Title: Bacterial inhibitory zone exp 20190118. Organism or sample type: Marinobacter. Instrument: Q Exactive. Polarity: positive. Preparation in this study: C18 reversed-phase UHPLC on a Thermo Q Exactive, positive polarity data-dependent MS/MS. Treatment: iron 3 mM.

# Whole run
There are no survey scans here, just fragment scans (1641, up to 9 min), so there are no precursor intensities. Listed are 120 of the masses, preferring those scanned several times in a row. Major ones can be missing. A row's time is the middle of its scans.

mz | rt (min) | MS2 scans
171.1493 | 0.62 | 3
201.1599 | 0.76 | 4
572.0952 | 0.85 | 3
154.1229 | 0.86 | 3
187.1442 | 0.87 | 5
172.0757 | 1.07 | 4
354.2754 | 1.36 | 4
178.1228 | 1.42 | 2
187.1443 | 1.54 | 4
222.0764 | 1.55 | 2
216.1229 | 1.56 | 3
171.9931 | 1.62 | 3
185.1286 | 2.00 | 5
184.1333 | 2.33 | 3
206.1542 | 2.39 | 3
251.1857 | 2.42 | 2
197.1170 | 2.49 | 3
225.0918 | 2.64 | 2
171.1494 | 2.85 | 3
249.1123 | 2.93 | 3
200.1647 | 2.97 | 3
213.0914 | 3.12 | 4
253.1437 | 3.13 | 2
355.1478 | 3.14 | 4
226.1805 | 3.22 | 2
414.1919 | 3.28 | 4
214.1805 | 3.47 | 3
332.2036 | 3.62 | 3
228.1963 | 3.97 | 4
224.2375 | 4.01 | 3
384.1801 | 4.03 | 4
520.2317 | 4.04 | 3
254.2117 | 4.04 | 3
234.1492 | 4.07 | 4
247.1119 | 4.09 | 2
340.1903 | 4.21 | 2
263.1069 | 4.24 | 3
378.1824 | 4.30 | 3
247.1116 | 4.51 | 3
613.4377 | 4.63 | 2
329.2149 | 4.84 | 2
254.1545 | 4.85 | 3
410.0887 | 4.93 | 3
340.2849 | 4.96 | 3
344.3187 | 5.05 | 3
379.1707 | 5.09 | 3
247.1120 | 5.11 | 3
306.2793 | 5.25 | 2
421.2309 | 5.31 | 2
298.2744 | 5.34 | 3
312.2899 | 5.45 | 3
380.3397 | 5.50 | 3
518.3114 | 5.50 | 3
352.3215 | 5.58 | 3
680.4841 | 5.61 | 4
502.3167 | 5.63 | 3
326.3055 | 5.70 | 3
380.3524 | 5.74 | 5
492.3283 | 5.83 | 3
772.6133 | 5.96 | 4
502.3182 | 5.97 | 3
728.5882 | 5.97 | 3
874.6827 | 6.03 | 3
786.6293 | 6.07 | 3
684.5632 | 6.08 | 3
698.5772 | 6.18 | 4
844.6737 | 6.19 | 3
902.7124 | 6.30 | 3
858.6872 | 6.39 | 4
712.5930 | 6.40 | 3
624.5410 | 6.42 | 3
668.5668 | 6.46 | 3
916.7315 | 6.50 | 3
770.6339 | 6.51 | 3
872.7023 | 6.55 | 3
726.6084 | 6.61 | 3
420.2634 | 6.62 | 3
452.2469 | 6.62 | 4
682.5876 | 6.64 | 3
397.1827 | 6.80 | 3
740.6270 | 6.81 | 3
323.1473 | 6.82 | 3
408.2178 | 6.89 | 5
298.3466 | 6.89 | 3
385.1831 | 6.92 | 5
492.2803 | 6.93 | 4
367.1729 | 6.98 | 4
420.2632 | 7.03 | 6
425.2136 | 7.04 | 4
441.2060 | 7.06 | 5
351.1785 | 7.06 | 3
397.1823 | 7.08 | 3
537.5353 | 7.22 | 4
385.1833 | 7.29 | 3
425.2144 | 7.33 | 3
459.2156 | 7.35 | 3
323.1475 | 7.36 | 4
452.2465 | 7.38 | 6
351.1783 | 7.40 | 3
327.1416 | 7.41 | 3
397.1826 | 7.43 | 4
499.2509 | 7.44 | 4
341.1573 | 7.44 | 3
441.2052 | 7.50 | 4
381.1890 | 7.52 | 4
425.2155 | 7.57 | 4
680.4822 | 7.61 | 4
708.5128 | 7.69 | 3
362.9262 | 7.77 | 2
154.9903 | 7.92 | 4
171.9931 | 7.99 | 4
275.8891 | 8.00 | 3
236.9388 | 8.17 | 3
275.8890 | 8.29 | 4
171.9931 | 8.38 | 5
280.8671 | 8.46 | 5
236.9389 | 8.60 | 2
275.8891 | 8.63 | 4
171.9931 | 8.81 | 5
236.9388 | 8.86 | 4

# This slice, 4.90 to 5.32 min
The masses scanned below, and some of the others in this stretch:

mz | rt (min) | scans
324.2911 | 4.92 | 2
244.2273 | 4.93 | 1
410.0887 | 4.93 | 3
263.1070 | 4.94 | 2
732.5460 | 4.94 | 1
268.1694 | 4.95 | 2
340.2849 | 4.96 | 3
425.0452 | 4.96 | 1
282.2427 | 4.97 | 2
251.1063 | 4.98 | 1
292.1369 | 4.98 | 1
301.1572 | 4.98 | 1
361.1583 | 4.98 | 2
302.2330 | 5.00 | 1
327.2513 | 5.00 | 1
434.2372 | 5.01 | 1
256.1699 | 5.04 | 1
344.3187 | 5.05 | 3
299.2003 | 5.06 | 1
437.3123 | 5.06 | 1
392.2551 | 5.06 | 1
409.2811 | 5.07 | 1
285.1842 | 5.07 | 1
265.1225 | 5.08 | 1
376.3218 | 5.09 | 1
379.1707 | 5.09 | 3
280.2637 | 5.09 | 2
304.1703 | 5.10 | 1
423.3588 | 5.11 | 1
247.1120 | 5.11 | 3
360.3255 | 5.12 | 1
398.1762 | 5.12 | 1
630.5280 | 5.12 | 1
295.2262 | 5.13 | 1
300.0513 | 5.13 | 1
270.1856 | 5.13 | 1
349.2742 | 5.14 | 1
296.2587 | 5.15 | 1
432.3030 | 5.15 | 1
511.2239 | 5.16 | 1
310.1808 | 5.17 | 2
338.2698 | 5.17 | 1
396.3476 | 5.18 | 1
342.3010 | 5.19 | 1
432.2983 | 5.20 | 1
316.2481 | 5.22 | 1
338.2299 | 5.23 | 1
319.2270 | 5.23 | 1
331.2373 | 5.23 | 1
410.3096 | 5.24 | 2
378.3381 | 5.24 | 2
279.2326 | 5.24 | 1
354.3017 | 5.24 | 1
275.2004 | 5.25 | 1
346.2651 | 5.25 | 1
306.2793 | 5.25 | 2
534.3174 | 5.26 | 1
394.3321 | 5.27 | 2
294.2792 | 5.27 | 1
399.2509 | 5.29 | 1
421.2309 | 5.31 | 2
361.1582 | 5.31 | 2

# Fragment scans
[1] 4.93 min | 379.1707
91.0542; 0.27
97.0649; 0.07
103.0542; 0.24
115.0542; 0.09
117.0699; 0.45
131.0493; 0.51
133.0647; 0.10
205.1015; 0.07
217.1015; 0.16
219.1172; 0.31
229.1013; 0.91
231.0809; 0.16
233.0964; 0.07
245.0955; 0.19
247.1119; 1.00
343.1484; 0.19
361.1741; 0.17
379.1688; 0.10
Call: Tentative composition C27H23O2+. This ion alone may not settle the call.
Assigned peaks:
- 379.1688: C27H23O2+ precursor
- 343.1484: C27H19+ (loss of 2 H2O)
- 247.1119: C18H15O+
- 245.0955: C18H13O+
- 233.0964: C17H13O+
- 231.0809: C17H11O+
- 229.1013: C18H13+
- 219.1172: C17H15+
- 217.1015: C17H13+
- 205.1015: C16H13+
- 133.0647: C9H9O+
- 131.0493: C9H7O+
- 117.0699: C9H9+
- 115.0542: C9H7+
- 103.0542: C8H7+
- 97.0649: C6H9O+
- 91.0542: C7H7+

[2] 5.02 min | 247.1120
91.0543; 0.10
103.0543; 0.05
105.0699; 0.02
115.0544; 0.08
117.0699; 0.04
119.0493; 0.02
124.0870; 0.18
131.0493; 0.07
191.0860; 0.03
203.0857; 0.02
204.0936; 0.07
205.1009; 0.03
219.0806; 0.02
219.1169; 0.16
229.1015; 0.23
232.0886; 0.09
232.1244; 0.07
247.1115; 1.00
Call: C18H15O+; most likely C18H14O as [M+H]+. No structure assigned.
Assigned peaks:
- 247.1115: C18H15O+ precursor
- 232.0886: C17H12O+•
- 229.1015: C18H13+ (loss of H2O)
- 219.1169: C17H15+ (loss of CO)
- 219.0806: C16H11O+ (loss of C2H4)
- 205.1009: C16H13+ (loss of C2H2O)
- 204.0936: C16H12+•
- 203.0857: C16H11+ (loss of C2H4O)
- 191.0860: C15H11+ (loss of C3H4O)
- 131.0493: C9H7O+
- 119.0493: C8H7O+
- 117.0699: C9H9+
- 115.0544: C9H7+
- 105.0699: C8H9+
- 103.0543: C8H7+
- 91.0543: C7H7+

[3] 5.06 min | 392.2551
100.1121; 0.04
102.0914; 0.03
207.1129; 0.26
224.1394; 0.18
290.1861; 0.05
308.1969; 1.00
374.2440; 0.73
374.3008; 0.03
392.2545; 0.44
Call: Ion formula C21H34N3O4+; adduct and structure open. Class: Benzene and substituted derivatives.
Assigned peaks:
- 392.2545: C21H34N3O4+ precursor
- 374.2440: C21H32N3O3+ (loss of H2O)
- 308.1969: C16H26N3O3+ (loss of C5H8O)
- 290.1861: C16H24N3O2+
- 224.1394: C11H18N3O2+
- 207.1129: C11H15N2O2+
- 100.1121: C6H14N+

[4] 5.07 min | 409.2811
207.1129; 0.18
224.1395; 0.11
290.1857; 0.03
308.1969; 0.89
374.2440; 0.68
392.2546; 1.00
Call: Tentative composition C21H37N4O4+.
Assigned peaks:
- 392.2546: C21H34N3O4+ (loss of NH3)
- 374.2440: C21H32N3O3+ (loss of H2O + NH3)
- 308.1969: C16H26N3O3+
- 224.1395: C11H18N3O2+
- 207.1129: C11H15N2O2+
Chance of each structure for C21H33N3O4 [M+NH4]+:
- CC(C)(C)C(=O)Nc1cc(NC(=O)C(C)(C)C)c(O)c(NC(=O)C(C)(C)C)c1 (in silico) 17%
- not listed 83%

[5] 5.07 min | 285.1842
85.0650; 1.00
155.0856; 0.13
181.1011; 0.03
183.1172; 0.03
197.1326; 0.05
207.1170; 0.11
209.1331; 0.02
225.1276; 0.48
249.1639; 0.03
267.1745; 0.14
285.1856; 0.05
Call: Ion formula C19H25O2+; adduct and structure open.
Assigned peaks:
- 285.1856: C19H25O2+ precursor
- 267.1745: C19H23O+ (loss of H2O)
- 225.1276: C16H17O+ (loss of C3H8O)
- 207.1170: C16H15+
- 197.1326: C15H17+ (loss of C4H8O2)
- 155.0856: C12H11+
- 85.0650: C5H9O+

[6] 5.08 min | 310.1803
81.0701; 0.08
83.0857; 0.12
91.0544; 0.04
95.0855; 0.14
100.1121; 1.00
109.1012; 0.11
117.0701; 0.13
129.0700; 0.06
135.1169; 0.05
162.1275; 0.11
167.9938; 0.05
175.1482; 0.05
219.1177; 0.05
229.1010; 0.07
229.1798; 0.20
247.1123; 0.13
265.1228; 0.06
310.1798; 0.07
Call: Tentative composition C20H24NO2+.
Assigned peaks:
- 310.1798: C20H24NO2+ precursor
- 265.1228: C18H17O2+ (loss of C2H7N)
- 247.1123: C18H15O+
- 229.1010: C18H13+
- 219.1177: C17H15+ (loss of C3H9NO2)
- 175.1482: C13H19+
- 162.1275: C11H16N+
- 135.1169: C10H15+
- 129.0700: C10H9+
- 117.0701: C9H9+
- 109.1012: C8H13+
- 100.1121: C6H14N+
- 95.0855: C7H11+
- 91.0544: C7H7+
- 83.0857: C6H11+
- 81.0701: C6H9+

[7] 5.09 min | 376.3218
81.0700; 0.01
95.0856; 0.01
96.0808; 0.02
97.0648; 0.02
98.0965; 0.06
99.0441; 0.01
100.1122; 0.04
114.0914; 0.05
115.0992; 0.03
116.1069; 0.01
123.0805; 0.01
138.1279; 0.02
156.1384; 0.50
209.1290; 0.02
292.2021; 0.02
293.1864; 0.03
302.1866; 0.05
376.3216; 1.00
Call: C24H42NO2+ fits the precursor's mass; [M+H]+ of C24H41NO2. Structure not assigned.
Assigned peaks:
- 376.3216: C24H42NO2+ precursor
- 156.1384: C9H18NO+
- 114.0914: C6H12NO+
- 100.1122: C6H14N+
- 98.0965: C6H12N+
- 97.0648: C6H9O+

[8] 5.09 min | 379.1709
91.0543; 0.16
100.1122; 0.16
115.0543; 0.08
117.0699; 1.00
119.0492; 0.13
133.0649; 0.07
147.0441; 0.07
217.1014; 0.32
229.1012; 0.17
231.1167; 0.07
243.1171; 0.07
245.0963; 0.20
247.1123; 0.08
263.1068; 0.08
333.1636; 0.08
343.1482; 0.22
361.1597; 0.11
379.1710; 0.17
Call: Precursor loses H2O to 361.1597. By mass alone: 117.0699 C9H9+, 115.0543 C9H7+, 100.1122 C6H14N+, 91.0543 C7H7+. No confident formula. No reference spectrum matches.

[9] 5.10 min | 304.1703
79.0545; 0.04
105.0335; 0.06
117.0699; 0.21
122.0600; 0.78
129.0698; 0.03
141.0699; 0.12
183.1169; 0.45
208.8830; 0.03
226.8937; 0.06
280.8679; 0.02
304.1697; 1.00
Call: C21H22NO+; most likely C21H21NO as [M+H]+. No structure assigned.
Assigned peaks:
- 304.1697: C21H22NO+ precursor
- 183.1169: C14H15+
- 141.0699: C11H9+
- 122.0600: C7H8NO+
- 117.0699: C9H9+
- 105.0335: C7H5O+
- 79.0545: C6H7+

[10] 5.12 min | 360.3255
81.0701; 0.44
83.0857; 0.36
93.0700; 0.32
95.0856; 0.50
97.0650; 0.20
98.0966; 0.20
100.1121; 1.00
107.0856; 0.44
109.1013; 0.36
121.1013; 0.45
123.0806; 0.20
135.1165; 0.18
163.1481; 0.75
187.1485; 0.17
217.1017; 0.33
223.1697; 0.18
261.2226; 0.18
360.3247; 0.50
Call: C24H42NO+; most likely C24H41NO as [M+H]+. No structure assigned.
Assigned peaks:
- 360.3247: C24H42NO+ precursor
- 261.2226: C18H29O+ (loss of C6H13N)
- 187.1485: C14H19+
- 163.1481: C12H19+
- 135.1165: C10H15+
- 121.1013: C9H13+
- 109.1013: C8H13+
- 107.0856: C8H11+
- 100.1121: C6H14N+
- 98.0966: C6H12N+
- 97.0650: C6H9O+
- 95.0856: C7H11+
- 93.0700: C7H9+
- 83.0857: C6H11+
- 81.0701: C6H9+

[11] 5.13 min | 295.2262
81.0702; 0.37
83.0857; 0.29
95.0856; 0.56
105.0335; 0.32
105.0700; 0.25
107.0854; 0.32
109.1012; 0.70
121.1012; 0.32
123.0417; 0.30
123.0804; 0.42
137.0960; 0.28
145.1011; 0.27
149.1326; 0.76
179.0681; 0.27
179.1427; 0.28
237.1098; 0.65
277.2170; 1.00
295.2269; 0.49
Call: Ion formula C18H31O3+; adduct and structure open.
Assigned peaks:
- 295.2269: C18H31O3+ precursor
- 277.2170: C18H29O2+ (loss of H2O)
- 179.1427: C12H19O+
- 149.1326: C11H17+
- 145.1011: C11H13+
- 137.0960: C9H13O+
- 121.1012: C9H13+
- 109.1012: C8H13+
- 107.0854: C8H11+
- 105.0700: C8H9+
- 105.0335: C7H5O+
- 95.0856: C7H11+
- 83.0857: C6H11+
- 81.0702: C6H9+

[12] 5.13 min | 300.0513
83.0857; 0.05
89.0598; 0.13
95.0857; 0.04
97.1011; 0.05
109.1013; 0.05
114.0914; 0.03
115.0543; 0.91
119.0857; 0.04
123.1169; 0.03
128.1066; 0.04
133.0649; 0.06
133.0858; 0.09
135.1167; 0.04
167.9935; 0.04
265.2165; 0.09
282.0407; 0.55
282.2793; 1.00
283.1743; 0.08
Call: Precursor loses H2O to 282.0407. By mass alone: 115.0543 C9H7+, 89.0598 C4H9O2+, 83.0857 C6H11+. No confident formula. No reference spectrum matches.

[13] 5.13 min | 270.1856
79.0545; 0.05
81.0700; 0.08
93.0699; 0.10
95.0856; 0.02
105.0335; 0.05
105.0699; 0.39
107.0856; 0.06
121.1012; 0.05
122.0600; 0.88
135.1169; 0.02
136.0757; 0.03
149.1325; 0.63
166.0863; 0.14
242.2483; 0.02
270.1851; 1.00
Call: C18H24NO+; most likely C18H23NO as [M+H]+. No structure assigned. Class: Benzene and substituted derivatives.
Assigned peaks:
- 270.1851: C18H24NO+ precursor
- 149.1325: C11H17+
- 122.0600: C7H8NO+
- 121.1012: C9H13+
- 107.0856: C8H11+
- 105.0699: C8H9+
- 105.0335: C7H5O+
- 93.0699: C7H9+
- 81.0700: C6H9+
- 79.0545: C6H7+

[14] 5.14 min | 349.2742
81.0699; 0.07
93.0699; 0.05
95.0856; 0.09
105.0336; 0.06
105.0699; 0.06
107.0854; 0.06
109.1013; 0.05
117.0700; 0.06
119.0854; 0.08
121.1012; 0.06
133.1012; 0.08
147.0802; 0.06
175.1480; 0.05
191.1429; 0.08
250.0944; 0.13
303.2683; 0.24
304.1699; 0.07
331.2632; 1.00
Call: Ion formula C22H37O3+; adduct and structure open.
Assigned peaks:
- 331.2632: C22H35O2+ (loss of H2O)
- 303.2683: C21H35O+ (loss of CH2O2)
- 191.1429: C13H19O+
- 175.1480: C13H19+
- 147.0802: C10H11O+
- 133.1012: C10H13+
- 121.1012: C9H13+
- 119.0854: C9H11+
- 117.0700: C9H9+
- 109.1013: C8H13+
- 107.0854: C8H11+
- 105.0699: C8H9+
- 105.0336: C7H5O+
- 95.0856: C7H11+
- 93.0699: C7H9+
- 81.0699: C6H9+

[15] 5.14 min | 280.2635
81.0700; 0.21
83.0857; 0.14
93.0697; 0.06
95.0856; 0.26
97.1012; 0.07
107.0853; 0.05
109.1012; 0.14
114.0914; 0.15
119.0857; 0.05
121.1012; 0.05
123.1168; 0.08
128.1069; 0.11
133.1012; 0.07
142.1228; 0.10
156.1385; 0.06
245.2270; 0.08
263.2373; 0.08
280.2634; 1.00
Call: Ion formula C18H34NO+; adduct and structure open.
Assigned peaks:
- 280.2634: C18H34NO+ precursor
- 263.2373: C18H31O+ (loss of NH3)
- 245.2270: C18H29+ (loss of H2O + NH3)
- 156.1385: C9H18NO+
- 142.1228: C8H16NO+
- 133.1012: C10H13+
- 128.1069: C7H14NO+
- 123.1168: C9H15+
- 121.1012: C9H13+
- 119.0857: C9H11+
- 114.0914: C6H12NO+
- 109.1012: C8H13+
- 107.0853: C8H11+
- 97.1012: C7H13+
- 95.0856: C7H11+
- 93.0697: C7H9+
- 83.0857: C6H11+
- 81.0700: C6H9+

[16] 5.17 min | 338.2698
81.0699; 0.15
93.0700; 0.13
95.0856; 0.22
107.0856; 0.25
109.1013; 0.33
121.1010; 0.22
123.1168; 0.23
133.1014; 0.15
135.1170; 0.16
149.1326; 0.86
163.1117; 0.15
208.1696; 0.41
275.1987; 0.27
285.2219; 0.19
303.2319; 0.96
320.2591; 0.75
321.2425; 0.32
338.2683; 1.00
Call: Ion formula C20H36NO3+; adduct and structure open.
Assigned peaks:
- 338.2683: C20H36NO3+ precursor
- 321.2425: C20H33O3+ (loss of NH3)
- 320.2591: C20H34NO2+ (loss of H2O)
- 303.2319: C20H31O2+ (loss of H2O + NH3)
- 285.2219: C20H29O+ (loss of 2 H2O + NH3)
- 208.1696: C13H22NO+
- 163.1117: C11H15O+
- 149.1326: C11H17+
- 135.1170: C10H15+
- 133.1014: C10H13+
- 123.1168: C9H15+
- 121.1010: C9H13+
- 109.1013: C8H13+
- 107.0856: C8H11+
- 95.0856: C7H11+
- 93.0700: C7H9+
- 81.0699: C6H9+

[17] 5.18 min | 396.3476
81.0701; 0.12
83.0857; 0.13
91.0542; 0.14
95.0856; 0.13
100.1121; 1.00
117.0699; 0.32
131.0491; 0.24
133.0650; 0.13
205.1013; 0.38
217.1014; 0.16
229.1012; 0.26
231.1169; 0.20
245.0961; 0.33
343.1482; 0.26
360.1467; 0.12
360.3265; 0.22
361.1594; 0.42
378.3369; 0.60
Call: C24H46NO3+; most likely C24H45NO3 as [M+H]+. No structure assigned.
Assigned peaks:
- 378.3369: C24H44NO2+ (loss of H2O)
- 360.3265: C24H42NO+ (loss of 2 H2O)
- 133.0650: C9H9O+
- 131.0491: C9H7O+
- 117.0699: C9H9+
- 100.1121: C6H14N+
- 95.0856: C7H11+
- 91.0542: C7H7+
- 83.0857: C6H11+
- 81.0701: C6H9+

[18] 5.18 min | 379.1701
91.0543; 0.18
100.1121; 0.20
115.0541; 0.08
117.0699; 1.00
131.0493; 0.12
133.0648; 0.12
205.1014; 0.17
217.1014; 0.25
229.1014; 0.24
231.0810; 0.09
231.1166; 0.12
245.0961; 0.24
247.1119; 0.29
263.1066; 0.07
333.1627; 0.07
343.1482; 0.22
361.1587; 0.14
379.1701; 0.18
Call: Tentative composition C27H23O2+. This ion alone may not settle the call.
Assigned peaks:
- 379.1701: C27H23O2+ precursor
- 361.1587: C27H21O+ (loss of H2O)
- 343.1482: C27H19+ (loss of 2 H2O)
- 333.1627: C26H21+ (loss of CH2O2)
- 263.1066: C18H15O2+
- 247.1119: C18H15O+
- 245.0961: C18H13O+
- 231.1166: C18H15+
- 231.0810: C17H11O+
- 229.1014: C18H13+
- 217.1014: C17H13+
- 205.1014: C16H13+
- 133.0648: C9H9O+
- 131.0493: C9H7O+
- 117.0699: C9H9+
- 115.0541: C9H7+
- 91.0543: C7H7+

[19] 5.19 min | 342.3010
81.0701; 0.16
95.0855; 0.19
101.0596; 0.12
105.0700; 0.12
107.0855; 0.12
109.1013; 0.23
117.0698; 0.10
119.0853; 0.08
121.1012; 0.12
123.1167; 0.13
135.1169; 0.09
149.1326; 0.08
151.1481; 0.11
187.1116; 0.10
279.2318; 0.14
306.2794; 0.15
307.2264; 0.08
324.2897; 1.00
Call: Ion formula C20H40NO3+; adduct and structure open.
Assigned peaks:
- 324.2897: C20H38NO2+ (loss of H2O)
- 306.2794: C20H36NO+ (loss of 2 H2O)
- 279.2318: C18H31O2+
- 151.1481: C11H19+
- 149.1326: C11H17+
- 135.1169: C10H15+
- 123.1167: C9H15+
- 121.1012: C9H13+
- 119.0853: C9H11+
- 117.0698: C9H9+
- 109.1013: C8H13+
- 107.0855: C8H11+
- 105.0700: C8H9+
- 101.0596: C5H9O2+
- 95.0855: C7H11+
- 81.0701: C6H9+

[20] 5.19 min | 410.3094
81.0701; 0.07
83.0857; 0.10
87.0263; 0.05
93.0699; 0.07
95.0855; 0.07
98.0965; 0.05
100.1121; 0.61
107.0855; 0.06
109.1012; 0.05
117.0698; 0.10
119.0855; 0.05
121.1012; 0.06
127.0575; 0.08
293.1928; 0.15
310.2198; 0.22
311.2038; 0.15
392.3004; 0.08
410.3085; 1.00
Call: Level 4: C24H43NO2S | [M+H]+.
Assigned peaks:
- 410.3085: C24H44NO2S+ precursor
- 311.2038: C18H31O2S+ (loss of C6H13N)
- 310.2198: C18H32NOS+
- 293.1928: C18H29OS+
- 127.0575: C7H11S+
- 121.1012: C9H13+
- 119.0855: C9H11+
- 117.0698: C9H9+
- 109.1012: C8H13+
- 107.0855: C8H11+
- 100.1121: C6H14N+
- 98.0965: C6H12N+
- 95.0855: C7H11+
- 93.0699: C7H9+
- 87.0263: C4H7S+
- 83.0857: C6H11+
- 81.0701: C6H9+

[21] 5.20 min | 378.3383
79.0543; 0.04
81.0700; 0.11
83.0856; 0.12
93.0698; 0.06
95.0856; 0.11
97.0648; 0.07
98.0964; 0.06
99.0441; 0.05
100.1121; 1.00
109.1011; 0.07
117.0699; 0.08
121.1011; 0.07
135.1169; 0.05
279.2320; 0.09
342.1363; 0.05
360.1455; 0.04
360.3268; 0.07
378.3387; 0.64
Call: Appears at about the same time as scan 17, and the two masses fit one molecule, C24H45NO3, as [M+H]+ there and [M+H-H2O]+ here. So this ion is probably C24H44NO2+.
Assigned peaks:
- 378.3387: C24H44NO2+ precursor
- 360.3268: C24H42NO+ (loss of H2O)
- 279.2320: C18H31O2+ (loss of C6H13N)
- 135.1169: C10H15+
- 121.1011: C9H13+
- 117.0699: C9H9+
- 109.1011: C8H13+
- 100.1121: C6H14N+
- 99.0441: C5H7O2+
- 98.0964: C6H12N+
- 97.0648: C6H9O+
- 95.0856: C7H11+
- 93.0698: C7H9+
- 83.0856: C6H11+
- 81.0700: C6H9+
- 79.0543: C6H7+

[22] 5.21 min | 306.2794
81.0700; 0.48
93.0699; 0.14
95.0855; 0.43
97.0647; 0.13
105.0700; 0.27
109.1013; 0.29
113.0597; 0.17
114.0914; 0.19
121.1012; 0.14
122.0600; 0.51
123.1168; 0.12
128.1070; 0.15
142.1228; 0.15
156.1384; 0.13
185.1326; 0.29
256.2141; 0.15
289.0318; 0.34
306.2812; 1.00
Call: C20H36NO+; most likely C20H35NO as [M+H]+. No structure assigned.
Assigned peaks:
- 306.2812: C20H36NO+ precursor
- 156.1384: C9H18NO+
- 142.1228: C8H16NO+
- 128.1070: C7H14NO+
- 123.1168: C9H15+
- 122.0600: C7H8NO+
- 121.1012: C9H13+
- 114.0914: C6H12NO+
- 109.1013: C8H13+
- 105.0700: C8H9+
- 97.0647: C6H9O+
- 95.0855: C7H11+
- 93.0699: C7H9+
- 81.0700: C6H9+

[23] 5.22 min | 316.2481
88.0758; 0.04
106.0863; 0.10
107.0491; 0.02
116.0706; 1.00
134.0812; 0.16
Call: Ion formula C17H34NO4+; adduct and structure open. Class: Fatty Acyls.
Assigned peaks:
- 134.0812: C5H12NO3+
- 116.0706: C5H10NO2+
- 106.0863: C4H12NO2+
- 88.0758: C4H10NO+

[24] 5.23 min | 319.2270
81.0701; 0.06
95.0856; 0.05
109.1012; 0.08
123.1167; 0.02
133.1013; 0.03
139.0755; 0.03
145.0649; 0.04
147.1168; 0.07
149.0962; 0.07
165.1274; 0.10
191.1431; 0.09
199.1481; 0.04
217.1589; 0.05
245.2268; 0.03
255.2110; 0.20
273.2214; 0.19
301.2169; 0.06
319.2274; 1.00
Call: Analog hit: 7-hydroxy-1,4a-dimethyl-9-oxo-7-propan-2-yl-2,3,4,4b,5,6,10,10a-octahydrophenanthrene-1-carboxylic acid | CC(C)C1(O)C=C2C(=O)CC3C(C)(C(=O)O)CCCC3(C)C2CC1 | [M+H-H2O]+ | delta +2.0157 | +H2. (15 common, 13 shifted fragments) Ion formula C20H31O3+. Treat the relationship as a lead only.
Assigned peaks:
- 319.2274: C20H31O3+ precursor
- 301.2169: C20H29O2+ (loss of H2O)
- 273.2214: C19H29O+ (loss of CH2O2)
- 255.2110: C19H27+ (loss of CH2O2 + H2O)
- 245.2268: C18H29+ (loss of C2H2O3)
- 217.1589: C15H21O+
- 199.1481: C15H19+
- 191.1431: C13H19O+
- 165.1274: C11H17O+
- 149.0962: C10H13O+
- 147.1168: C11H15+
- 139.0755: C8H11O2+
- 133.1013: C10H13+
- 123.1167: C9H15+
- 109.1012: C8H13+
- 95.0856: C7H11+
- 81.0701: C6H9+

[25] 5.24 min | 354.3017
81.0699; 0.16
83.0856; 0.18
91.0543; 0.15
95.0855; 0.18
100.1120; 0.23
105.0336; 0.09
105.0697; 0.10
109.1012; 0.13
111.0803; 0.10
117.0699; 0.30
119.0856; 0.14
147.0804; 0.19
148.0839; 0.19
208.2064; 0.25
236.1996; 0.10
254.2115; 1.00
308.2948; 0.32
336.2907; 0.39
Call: C21H40NO3+; most likely C21H39NO3 as [M+H]+. No structure assigned.
Assigned peaks:
- 336.2907: C21H38NO2+ (loss of H2O)
- 308.2948: C20H38NO+ (loss of CH2O2)
- 254.2115: C15H28NO2+
- 208.2064: C14H26N+
- 147.0804: C10H11O+
- 119.0856: C9H11+
- 117.0699: C9H9+
- 111.0803: C7H11O+
- 109.1012: C8H13+
- 105.0697: C8H9+
- 105.0336: C7H5O+
- 100.1120: C6H14N+
- 95.0855: C7H11+
- 91.0543: C7H7+
- 83.0856: C6H11+
- 81.0699: C6H9+

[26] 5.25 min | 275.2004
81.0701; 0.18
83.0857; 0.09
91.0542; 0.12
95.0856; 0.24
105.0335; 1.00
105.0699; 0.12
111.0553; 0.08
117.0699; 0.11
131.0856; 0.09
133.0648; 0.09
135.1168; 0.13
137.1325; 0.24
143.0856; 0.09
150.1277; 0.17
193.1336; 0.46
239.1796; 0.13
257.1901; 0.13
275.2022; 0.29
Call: Ion formula C18H27O2+; adduct and structure open.
Assigned peaks:
- 275.2022: C18H27O2+ precursor
- 257.1901: C18H25O+ (loss of H2O)
- 239.1796: C18H23+ (loss of 2 H2O)
- 143.0856: C11H11+
- 137.1325: C10H17+
- 135.1168: C10H15+
- 133.0648: C9H9O+
- 131.0856: C10H11+
- 117.0699: C9H9+
- 105.0699: C8H9+
- 105.0335: C7H5O+
- 95.0856: C7H11+
- 91.0542: C7H7+
- 83.0857: C6H11+
- 81.0701: C6H9+

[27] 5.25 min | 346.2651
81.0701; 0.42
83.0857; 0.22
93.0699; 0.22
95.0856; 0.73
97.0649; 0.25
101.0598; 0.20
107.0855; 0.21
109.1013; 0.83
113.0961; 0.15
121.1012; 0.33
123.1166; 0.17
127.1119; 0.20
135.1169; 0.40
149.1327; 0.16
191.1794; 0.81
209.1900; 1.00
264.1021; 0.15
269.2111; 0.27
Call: By mass alone: 135.1169 C10H15+, 127.1119 C8H15O+, 123.1166 C9H15+, 121.1012 C9H13+, 113.0961 C7H13O+, 109.1013 C8H13+, 107.0855 C8H11+, 101.0598 C5H9O2+, 97.0649 C6H9O+, 95.0856 C7H11+, 93.0699 C7H9+, 83.0857 C6H11+, 81.0701 C6H9+. No confident formula. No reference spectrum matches.

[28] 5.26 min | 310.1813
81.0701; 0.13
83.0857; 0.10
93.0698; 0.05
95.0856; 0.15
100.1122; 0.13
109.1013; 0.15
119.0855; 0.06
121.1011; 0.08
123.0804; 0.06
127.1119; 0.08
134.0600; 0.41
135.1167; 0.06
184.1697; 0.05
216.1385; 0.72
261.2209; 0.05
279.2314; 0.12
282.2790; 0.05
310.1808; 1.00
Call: Tentative composition C20H24NO2+.
Assigned peaks:
- 310.1808: C20H24NO2+ precursor
- 216.1385: C14H18NO+ (loss of C6H6O)
- 135.1167: C10H15+
- 134.0600: C8H8NO+
- 127.1119: C8H15O+
- 121.1011: C9H13+
- 119.0855: C9H11+
- 109.1013: C8H13+
- 100.1122: C6H14N+
- 95.0856: C7H11+
- 93.0698: C7H9+
- 83.0857: C6H11+
- 81.0701: C6H9+

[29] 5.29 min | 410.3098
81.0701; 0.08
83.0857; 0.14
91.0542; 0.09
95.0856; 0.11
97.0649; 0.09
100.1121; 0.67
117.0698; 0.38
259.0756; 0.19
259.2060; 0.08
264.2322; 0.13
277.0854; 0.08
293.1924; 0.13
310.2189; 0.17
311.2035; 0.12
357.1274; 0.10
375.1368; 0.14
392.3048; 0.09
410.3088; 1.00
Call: By mass alone: 117.0698 C9H9+, 100.1121 C6H14N+, 97.0649 C6H9O+, 95.0856 C7H11+, 91.0542 C7H7+, 83.0857 C6H11+, 81.0701 C6H9+. No confident formula. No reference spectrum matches.

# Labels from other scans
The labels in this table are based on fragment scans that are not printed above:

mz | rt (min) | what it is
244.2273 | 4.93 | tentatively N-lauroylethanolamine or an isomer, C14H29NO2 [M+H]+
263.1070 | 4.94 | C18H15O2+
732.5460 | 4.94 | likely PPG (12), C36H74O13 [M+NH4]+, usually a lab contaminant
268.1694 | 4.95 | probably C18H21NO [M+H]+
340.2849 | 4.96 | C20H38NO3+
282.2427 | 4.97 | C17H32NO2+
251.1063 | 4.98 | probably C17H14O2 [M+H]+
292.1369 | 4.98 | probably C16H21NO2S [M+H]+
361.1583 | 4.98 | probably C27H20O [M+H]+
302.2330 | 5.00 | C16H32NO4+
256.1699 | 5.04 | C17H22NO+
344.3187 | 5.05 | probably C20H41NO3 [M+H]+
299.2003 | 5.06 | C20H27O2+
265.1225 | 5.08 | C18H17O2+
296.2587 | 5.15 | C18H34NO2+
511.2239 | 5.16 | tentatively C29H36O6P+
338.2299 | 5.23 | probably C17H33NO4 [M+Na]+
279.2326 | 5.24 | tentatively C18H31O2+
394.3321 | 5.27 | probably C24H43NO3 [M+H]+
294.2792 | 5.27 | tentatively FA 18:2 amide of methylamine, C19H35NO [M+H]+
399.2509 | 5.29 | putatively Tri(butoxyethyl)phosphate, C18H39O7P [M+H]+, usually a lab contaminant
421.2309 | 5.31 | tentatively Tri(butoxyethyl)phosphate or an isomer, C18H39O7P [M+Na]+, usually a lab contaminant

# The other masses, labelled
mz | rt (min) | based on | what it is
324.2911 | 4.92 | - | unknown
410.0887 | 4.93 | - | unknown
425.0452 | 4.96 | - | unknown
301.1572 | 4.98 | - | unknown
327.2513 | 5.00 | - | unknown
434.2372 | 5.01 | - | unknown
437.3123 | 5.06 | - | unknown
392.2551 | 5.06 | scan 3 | C21H34N3O4+
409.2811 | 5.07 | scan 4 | tentatively C21H37N4O4+
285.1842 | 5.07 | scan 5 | C19H25O2+
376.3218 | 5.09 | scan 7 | probably C24H41NO2 [M+H]+
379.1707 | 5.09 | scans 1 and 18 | tentatively C27H23O2+
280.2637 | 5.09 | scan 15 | C18H34NO+
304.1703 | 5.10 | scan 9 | probably C21H21NO [M+H]+
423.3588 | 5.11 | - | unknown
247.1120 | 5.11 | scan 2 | probably C18H14O [M+H]+
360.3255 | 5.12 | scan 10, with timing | probably [M+H-2H2O]+ of the molecule that gives 396.3476 (C24H45NO3)
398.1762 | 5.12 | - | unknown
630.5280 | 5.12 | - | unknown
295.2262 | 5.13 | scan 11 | C18H31O3+
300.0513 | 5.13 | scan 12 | unknown
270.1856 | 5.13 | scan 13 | probably C18H23NO [M+H]+
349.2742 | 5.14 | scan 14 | C22H37O3+
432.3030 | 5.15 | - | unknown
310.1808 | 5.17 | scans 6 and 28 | tentatively C20H24NO2+
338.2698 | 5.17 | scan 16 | C20H36NO3+
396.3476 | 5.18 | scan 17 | probably C24H45NO3 [M+H]+
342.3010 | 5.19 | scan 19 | C20H40NO3+
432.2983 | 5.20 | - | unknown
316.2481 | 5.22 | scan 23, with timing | probably [M+H]+ of the molecule that gives 338.2299 (C17H33NO4)
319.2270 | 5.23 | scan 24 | C20H31O3+
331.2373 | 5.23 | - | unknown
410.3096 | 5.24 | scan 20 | probably C24H43NO2S [M+H]+
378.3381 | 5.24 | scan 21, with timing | probably [M+H-H2O]+ of the molecule that gives 396.3476 (C24H45NO3)
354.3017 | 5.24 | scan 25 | probably C21H39NO3 [M+H]+
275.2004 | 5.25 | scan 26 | C18H27O2+
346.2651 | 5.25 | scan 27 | unknown
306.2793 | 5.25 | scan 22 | probably C20H35NO [M+H]+
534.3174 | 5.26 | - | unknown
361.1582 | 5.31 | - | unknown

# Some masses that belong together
- At 5.18 min, 3 masses probably come from one molecule, C24H45NO3: 396.3476 [M+H]+, 378.3381 [M+H-H2O]+ and 360.3255 [M+H-2H2O]+.
- At 5.23 min, 2 masses probably come from one molecule, C17H33NO4: 338.2299 [M+Na]+ and 316.2481 [M+H]+.